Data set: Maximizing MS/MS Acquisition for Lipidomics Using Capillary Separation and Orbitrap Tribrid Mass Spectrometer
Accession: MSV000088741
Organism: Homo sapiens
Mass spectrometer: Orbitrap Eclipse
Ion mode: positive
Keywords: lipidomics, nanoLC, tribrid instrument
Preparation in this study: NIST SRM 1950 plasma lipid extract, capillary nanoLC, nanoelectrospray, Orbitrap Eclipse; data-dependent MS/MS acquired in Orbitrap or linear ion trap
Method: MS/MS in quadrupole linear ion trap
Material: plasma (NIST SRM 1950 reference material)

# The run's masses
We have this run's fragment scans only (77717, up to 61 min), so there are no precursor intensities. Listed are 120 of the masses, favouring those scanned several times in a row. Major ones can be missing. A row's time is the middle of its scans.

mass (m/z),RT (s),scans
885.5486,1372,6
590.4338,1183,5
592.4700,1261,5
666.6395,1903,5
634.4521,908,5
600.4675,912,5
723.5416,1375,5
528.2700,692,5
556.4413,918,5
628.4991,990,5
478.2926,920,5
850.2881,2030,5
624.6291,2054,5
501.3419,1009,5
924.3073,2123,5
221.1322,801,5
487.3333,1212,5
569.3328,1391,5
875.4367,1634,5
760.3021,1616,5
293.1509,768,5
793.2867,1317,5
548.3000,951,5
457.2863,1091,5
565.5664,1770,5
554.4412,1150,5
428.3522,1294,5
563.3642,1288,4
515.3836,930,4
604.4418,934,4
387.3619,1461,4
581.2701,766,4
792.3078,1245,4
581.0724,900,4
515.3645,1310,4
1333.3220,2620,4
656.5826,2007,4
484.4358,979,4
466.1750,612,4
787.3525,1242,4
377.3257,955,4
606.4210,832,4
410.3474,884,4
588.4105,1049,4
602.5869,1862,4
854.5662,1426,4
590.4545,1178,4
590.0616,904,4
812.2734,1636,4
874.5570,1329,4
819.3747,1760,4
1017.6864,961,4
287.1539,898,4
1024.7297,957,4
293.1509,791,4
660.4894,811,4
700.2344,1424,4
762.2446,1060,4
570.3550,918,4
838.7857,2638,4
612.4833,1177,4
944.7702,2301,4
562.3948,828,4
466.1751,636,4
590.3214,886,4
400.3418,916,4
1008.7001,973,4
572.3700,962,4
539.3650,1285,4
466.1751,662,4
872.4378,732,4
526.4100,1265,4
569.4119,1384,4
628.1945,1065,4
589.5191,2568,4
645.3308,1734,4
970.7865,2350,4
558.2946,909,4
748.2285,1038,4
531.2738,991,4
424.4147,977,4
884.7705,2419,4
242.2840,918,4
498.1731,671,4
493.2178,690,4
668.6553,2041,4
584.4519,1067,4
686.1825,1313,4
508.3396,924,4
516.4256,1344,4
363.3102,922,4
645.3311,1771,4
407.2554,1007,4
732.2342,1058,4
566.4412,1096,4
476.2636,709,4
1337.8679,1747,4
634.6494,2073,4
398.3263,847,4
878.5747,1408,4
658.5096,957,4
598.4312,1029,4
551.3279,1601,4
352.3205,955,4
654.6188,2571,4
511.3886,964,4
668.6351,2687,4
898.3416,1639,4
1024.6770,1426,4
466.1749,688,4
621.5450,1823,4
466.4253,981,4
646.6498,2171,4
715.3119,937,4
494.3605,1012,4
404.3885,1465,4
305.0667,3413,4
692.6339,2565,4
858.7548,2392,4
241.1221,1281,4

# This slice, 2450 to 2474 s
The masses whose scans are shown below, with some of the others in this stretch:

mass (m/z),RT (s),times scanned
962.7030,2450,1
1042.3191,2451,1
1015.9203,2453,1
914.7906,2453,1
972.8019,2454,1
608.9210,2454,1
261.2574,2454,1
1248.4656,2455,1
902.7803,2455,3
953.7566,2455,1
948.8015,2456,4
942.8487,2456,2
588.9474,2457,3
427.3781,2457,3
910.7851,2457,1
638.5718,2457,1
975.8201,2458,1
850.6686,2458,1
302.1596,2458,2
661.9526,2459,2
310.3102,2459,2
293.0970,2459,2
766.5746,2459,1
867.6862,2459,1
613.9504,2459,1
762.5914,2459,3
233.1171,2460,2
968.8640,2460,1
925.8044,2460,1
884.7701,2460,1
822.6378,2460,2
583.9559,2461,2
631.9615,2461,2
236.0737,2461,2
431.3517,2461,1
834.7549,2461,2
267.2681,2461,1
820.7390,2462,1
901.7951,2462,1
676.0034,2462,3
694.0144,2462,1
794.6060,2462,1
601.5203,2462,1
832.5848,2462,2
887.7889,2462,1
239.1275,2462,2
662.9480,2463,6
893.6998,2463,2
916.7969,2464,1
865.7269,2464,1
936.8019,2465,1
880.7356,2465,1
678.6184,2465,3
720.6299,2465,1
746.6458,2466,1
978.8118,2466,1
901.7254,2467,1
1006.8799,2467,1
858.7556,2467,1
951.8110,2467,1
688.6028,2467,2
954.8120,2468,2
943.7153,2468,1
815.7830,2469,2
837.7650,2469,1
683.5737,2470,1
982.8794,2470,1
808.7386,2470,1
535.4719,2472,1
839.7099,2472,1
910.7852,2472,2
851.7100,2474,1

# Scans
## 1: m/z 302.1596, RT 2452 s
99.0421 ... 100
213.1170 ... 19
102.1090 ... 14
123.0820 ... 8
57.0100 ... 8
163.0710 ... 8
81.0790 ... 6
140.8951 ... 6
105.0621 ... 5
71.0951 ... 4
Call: Ion formula C14H24NO6+; adduct and structure open. This scan alone may not settle the call. Much of the strong signal is not assigned to this ion.

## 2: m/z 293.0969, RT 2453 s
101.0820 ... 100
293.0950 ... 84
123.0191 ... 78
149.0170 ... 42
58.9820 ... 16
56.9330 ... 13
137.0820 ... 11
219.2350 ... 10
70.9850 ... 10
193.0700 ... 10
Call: Formula: undetermined. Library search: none.

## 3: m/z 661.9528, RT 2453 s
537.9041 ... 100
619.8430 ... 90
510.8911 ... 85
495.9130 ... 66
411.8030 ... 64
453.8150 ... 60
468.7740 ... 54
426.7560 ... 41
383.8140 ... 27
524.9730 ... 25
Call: Reads as inorganic or metal-containing ion.

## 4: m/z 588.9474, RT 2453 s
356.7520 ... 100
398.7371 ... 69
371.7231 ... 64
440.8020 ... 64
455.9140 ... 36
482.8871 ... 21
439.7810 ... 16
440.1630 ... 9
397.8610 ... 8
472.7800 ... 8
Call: Reads as inorganic or metal-containing ion.

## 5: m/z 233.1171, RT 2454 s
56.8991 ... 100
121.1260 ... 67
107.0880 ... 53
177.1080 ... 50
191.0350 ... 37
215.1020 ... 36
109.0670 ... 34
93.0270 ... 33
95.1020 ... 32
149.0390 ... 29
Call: Best ion formula, uncertain: C14H17O3+. Another ion of the same compound would help confirm this. Much of the strong signal is not assigned to this ion.

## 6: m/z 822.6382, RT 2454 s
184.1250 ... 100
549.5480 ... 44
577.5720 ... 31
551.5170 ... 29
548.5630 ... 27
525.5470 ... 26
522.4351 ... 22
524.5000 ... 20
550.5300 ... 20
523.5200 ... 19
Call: Tentatively the lipid PC 40:3 (C48H90NO8P, [M+H-H2O]+).
Fragment ions: 551.5170: C39H67O+

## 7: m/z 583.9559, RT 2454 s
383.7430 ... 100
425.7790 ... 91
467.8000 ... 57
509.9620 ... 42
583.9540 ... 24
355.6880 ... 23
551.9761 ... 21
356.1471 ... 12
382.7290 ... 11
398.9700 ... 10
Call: Reads as inorganic or metal-containing ion.

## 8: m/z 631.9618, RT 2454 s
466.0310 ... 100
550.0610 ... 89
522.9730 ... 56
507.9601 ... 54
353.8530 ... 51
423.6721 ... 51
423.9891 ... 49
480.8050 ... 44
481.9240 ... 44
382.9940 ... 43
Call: Reads as inorganic or metal-containing ion.

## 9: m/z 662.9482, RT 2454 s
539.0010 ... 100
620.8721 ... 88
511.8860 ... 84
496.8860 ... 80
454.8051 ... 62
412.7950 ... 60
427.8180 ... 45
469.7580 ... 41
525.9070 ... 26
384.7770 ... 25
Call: Reads as inorganic or metal-containing ion.

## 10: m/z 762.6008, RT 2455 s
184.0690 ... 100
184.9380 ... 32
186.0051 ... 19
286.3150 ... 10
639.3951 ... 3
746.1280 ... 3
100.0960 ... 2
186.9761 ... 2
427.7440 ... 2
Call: Ion formula C42H85NO8P+; adduct and structure open.

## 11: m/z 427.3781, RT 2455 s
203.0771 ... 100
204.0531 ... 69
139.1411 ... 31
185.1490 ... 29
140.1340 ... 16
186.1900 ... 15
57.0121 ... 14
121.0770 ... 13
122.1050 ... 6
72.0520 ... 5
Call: Ion formula C26H51O4+; adduct and structure open. This scan alone may not settle the call. Much of the strong signal is not assigned to this ion.

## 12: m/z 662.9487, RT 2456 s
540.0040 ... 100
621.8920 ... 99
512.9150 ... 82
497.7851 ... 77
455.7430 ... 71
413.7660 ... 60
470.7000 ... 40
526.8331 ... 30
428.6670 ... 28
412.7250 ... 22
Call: Reads as inorganic or metal-containing ion.

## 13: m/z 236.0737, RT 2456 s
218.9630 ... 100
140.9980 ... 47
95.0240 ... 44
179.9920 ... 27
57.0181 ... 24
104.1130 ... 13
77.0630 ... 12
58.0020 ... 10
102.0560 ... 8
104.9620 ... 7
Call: Best ion formula, uncertain: C12H14NO2S+. This scan alone may not settle the call. Much of the strong signal is not assigned to this ion.

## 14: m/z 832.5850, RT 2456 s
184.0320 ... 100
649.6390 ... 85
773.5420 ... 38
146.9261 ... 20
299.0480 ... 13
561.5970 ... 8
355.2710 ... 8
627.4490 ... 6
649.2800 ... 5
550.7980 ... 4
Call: Best ion formula, uncertain: C48H83NO8P+.

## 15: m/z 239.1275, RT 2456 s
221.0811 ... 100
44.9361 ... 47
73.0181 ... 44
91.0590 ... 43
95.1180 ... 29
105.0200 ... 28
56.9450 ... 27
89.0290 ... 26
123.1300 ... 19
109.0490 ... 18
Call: Formula: undetermined. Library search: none.

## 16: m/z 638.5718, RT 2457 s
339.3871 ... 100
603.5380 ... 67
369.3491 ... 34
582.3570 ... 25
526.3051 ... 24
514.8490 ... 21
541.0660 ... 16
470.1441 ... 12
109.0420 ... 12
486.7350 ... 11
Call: Best ion formula, uncertain: C39H76NO5+.

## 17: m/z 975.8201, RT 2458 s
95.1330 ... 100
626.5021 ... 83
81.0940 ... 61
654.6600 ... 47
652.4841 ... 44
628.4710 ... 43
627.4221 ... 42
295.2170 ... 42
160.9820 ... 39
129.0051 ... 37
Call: Formula: undetermined. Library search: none.

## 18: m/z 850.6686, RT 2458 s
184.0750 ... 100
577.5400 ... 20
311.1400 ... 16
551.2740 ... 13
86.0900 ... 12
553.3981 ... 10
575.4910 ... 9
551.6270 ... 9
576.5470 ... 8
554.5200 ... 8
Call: Probably PC O-42:5, C50H92NO7P, as [M+H]+.
Fragment ions: 184.0750: C12H10NO+; 311.1400: C16H24O4P+; 553.3981: C32H58O5P+

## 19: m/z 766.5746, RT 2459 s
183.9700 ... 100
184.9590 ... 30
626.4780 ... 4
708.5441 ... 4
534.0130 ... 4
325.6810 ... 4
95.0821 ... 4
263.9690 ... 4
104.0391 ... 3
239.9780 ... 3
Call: Best ion formula, uncertain: C44H81NO7P+. Much of the strong signal is not assigned to this ion.

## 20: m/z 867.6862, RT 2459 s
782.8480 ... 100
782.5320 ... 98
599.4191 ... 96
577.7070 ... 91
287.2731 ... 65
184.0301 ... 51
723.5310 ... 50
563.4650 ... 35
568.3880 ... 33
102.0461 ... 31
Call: Best ion formula, uncertain: C53H96KO6+. Another ion of the same compound would help confirm this.

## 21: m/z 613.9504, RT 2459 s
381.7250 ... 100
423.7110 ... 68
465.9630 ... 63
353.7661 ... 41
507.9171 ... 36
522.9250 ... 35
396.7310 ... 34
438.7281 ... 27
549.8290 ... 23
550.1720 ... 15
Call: Reads as inorganic or metal-containing ion.

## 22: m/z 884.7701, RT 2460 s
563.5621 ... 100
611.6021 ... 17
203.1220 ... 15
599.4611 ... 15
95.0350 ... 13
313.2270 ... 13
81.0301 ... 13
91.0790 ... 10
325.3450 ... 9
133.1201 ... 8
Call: Ion formula C56H102NO6+; adduct and structure open. Class: Glycerolipids.
Fragment ions: 325.3450: C22H45O+

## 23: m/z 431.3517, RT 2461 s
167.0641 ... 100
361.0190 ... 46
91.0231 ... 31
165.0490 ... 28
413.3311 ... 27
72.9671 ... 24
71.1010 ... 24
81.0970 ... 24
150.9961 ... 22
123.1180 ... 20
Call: Best ion formula, uncertain: C28H47O3+. Much of the strong signal is not assigned to this ion.

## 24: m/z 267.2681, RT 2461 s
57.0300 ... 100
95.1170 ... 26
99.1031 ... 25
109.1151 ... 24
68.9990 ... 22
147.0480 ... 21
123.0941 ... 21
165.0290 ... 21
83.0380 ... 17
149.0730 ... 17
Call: Formula: undetermined. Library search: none.

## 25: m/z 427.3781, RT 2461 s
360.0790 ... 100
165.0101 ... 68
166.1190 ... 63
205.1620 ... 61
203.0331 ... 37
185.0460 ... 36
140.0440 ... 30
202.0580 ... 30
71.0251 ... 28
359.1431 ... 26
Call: Best ion formula, uncertain: C26H51O4+. Much of the strong signal is not assigned to this ion.

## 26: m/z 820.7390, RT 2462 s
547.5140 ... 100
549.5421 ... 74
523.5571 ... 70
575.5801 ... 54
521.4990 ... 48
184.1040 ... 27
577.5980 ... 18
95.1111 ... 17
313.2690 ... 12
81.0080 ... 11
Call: Best ion formula, uncertain: C51H98NO6+.

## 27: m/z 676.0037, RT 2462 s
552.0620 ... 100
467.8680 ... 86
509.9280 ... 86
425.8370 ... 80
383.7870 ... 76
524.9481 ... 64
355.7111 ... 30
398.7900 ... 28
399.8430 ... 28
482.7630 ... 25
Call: Reads as inorganic or metal-containing ion.

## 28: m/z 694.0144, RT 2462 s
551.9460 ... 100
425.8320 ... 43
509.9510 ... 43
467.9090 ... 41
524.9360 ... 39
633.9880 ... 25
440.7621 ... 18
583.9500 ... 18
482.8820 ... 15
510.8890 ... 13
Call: Reads as inorganic or metal-containing ion.

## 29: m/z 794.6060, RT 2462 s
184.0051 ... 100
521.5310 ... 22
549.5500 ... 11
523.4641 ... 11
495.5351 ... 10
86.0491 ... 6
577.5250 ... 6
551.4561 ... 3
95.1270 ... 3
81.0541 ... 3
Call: Ion formula C46H85NO7P+; adduct and structure open. This scan alone may not settle the call. Much of the strong signal is not assigned to this ion.

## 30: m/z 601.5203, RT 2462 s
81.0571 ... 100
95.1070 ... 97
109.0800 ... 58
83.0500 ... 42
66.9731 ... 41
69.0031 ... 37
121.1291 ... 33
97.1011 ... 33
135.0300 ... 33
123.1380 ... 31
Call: Formula: undetermined. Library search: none.

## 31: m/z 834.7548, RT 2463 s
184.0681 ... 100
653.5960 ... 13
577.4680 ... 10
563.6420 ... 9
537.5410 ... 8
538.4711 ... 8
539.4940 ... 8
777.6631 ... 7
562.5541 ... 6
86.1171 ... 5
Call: Best ion formula, uncertain: C52H100NO6+. Much of the strong signal is not assigned to this ion.

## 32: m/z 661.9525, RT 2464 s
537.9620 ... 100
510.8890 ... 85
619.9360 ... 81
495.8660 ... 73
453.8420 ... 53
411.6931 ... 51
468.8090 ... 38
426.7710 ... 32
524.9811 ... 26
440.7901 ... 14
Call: Reads as inorganic or metal-containing ion.

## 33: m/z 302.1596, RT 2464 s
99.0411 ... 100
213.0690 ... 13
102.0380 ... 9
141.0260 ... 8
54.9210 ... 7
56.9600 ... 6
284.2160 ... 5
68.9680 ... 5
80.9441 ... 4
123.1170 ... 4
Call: Ion formula C14H24NO6+; adduct and structure open. This scan alone may not settle the call. Much of the strong signal is not assigned to this ion.

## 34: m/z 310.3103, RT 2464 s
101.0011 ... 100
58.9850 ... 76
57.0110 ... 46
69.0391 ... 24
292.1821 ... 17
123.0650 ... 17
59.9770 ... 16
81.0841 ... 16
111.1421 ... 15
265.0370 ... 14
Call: Formula: undetermined. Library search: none.

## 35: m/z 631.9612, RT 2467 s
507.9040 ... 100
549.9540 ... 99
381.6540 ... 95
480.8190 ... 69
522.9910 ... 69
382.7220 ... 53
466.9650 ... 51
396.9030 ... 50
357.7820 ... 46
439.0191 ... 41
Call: Reads as inorganic or metal-containing ion.

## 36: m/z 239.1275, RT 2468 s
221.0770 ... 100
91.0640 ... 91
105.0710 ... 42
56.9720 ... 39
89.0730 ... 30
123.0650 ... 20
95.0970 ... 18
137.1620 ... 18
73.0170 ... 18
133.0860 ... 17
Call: Formula: undetermined. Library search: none.

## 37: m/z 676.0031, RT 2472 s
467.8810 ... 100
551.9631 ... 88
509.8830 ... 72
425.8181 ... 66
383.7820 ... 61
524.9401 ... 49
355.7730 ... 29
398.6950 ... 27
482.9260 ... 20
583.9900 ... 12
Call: Reads as inorganic or metal-containing ion.

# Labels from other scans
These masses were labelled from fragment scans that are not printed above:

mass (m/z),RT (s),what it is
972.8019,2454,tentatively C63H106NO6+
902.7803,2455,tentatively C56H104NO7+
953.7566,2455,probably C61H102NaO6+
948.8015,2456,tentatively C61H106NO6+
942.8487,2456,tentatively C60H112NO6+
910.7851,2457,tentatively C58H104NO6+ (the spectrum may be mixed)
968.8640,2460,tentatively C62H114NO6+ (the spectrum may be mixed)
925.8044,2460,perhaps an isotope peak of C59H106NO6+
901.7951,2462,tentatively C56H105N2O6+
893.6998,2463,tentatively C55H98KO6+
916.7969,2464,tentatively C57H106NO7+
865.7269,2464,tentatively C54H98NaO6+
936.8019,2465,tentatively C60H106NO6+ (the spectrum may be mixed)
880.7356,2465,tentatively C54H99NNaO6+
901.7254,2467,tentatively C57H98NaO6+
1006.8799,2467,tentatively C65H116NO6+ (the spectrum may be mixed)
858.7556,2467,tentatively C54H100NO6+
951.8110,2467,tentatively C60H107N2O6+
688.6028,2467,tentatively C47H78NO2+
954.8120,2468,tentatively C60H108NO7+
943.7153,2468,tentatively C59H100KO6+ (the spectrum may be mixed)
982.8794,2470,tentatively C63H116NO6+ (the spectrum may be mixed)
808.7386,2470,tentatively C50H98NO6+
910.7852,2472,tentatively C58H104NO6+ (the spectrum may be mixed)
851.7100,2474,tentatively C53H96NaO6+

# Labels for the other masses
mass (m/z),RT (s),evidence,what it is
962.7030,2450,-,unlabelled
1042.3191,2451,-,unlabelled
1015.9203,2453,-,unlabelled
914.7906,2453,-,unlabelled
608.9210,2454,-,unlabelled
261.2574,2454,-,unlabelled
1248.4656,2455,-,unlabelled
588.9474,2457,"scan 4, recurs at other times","probably an inorganic or metal-containing ion (perhaps background, or a peak's tail)"
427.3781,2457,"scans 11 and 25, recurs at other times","probably C26H51O4+ (the spectrum may be mixed) (perhaps background, or a peak's tail)"
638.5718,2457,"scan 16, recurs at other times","tentatively C39H76NO5+ (perhaps background, or a peak's tail)"
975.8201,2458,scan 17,unlabelled
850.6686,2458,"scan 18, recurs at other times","likely PC O-42:5, C50H92NO7P [M+H]+ (perhaps background, or a peak's tail)"
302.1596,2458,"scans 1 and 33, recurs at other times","probably C14H24NO6+ (the spectrum may be mixed) (perhaps background, or a peak's tail)"
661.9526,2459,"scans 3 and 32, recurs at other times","probably an inorganic or metal-containing ion (perhaps background, or a peak's tail)"
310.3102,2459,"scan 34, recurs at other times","unlabelled (perhaps background, or a peak's tail)"
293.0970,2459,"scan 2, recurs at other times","unlabelled (perhaps background, or a peak's tail)"
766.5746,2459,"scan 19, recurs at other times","tentatively C44H81NO7P+ (the spectrum may be mixed) (perhaps background, or a peak's tail)"
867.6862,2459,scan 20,tentatively C53H96KO6+
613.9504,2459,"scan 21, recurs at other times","probably an inorganic or metal-containing ion (perhaps background, or a peak's tail)"
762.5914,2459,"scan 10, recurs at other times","probably C42H85NO8P+ (perhaps background, or a peak's tail)"
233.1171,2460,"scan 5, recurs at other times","tentatively C14H17O3+ (the spectrum may be mixed) (perhaps background, or a peak's tail)"
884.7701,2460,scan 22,C56H102NO6+
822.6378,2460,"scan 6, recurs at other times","tentatively PC 40:3, C48H90NO8P [M+H-H2O]+ (perhaps background, or a peak's tail)"
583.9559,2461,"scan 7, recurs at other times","probably an inorganic or metal-containing ion (perhaps background, or a peak's tail)"
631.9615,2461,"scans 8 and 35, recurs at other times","probably an inorganic or metal-containing ion (perhaps background, or a peak's tail)"
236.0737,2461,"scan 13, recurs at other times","tentatively C12H14NO2S+ (the spectrum may be mixed) (perhaps background, or a peak's tail)"
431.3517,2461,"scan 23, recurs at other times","tentatively C28H47O3+ (the spectrum may be mixed) (perhaps background, or a peak's tail)"
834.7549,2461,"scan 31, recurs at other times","tentatively C52H100NO6+ (the spectrum may be mixed) (perhaps background, or a peak's tail)"
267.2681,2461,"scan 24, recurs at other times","unlabelled (perhaps background, or a peak's tail)"
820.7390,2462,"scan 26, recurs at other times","tentatively C51H98NO6+ (perhaps background, or a peak's tail)"
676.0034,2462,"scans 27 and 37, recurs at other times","probably an inorganic or metal-containing ion (perhaps background, or a peak's tail)"
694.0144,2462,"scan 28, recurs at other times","probably an inorganic or metal-containing ion (perhaps background, or a peak's tail)"
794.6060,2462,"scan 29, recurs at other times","probably C46H85NO7P+ (the spectrum may be mixed) (perhaps background, or a peak's tail)"
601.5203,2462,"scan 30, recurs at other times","unlabelled (perhaps background, or a peak's tail)"
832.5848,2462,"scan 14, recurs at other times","tentatively C48H83NO8P+ (perhaps background, or a peak's tail)"
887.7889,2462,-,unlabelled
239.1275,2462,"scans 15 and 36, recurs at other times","unlabelled (perhaps background, or a peak's tail)"
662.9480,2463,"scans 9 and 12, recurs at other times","probably an inorganic or metal-containing ion (perhaps background, or a peak's tail)"
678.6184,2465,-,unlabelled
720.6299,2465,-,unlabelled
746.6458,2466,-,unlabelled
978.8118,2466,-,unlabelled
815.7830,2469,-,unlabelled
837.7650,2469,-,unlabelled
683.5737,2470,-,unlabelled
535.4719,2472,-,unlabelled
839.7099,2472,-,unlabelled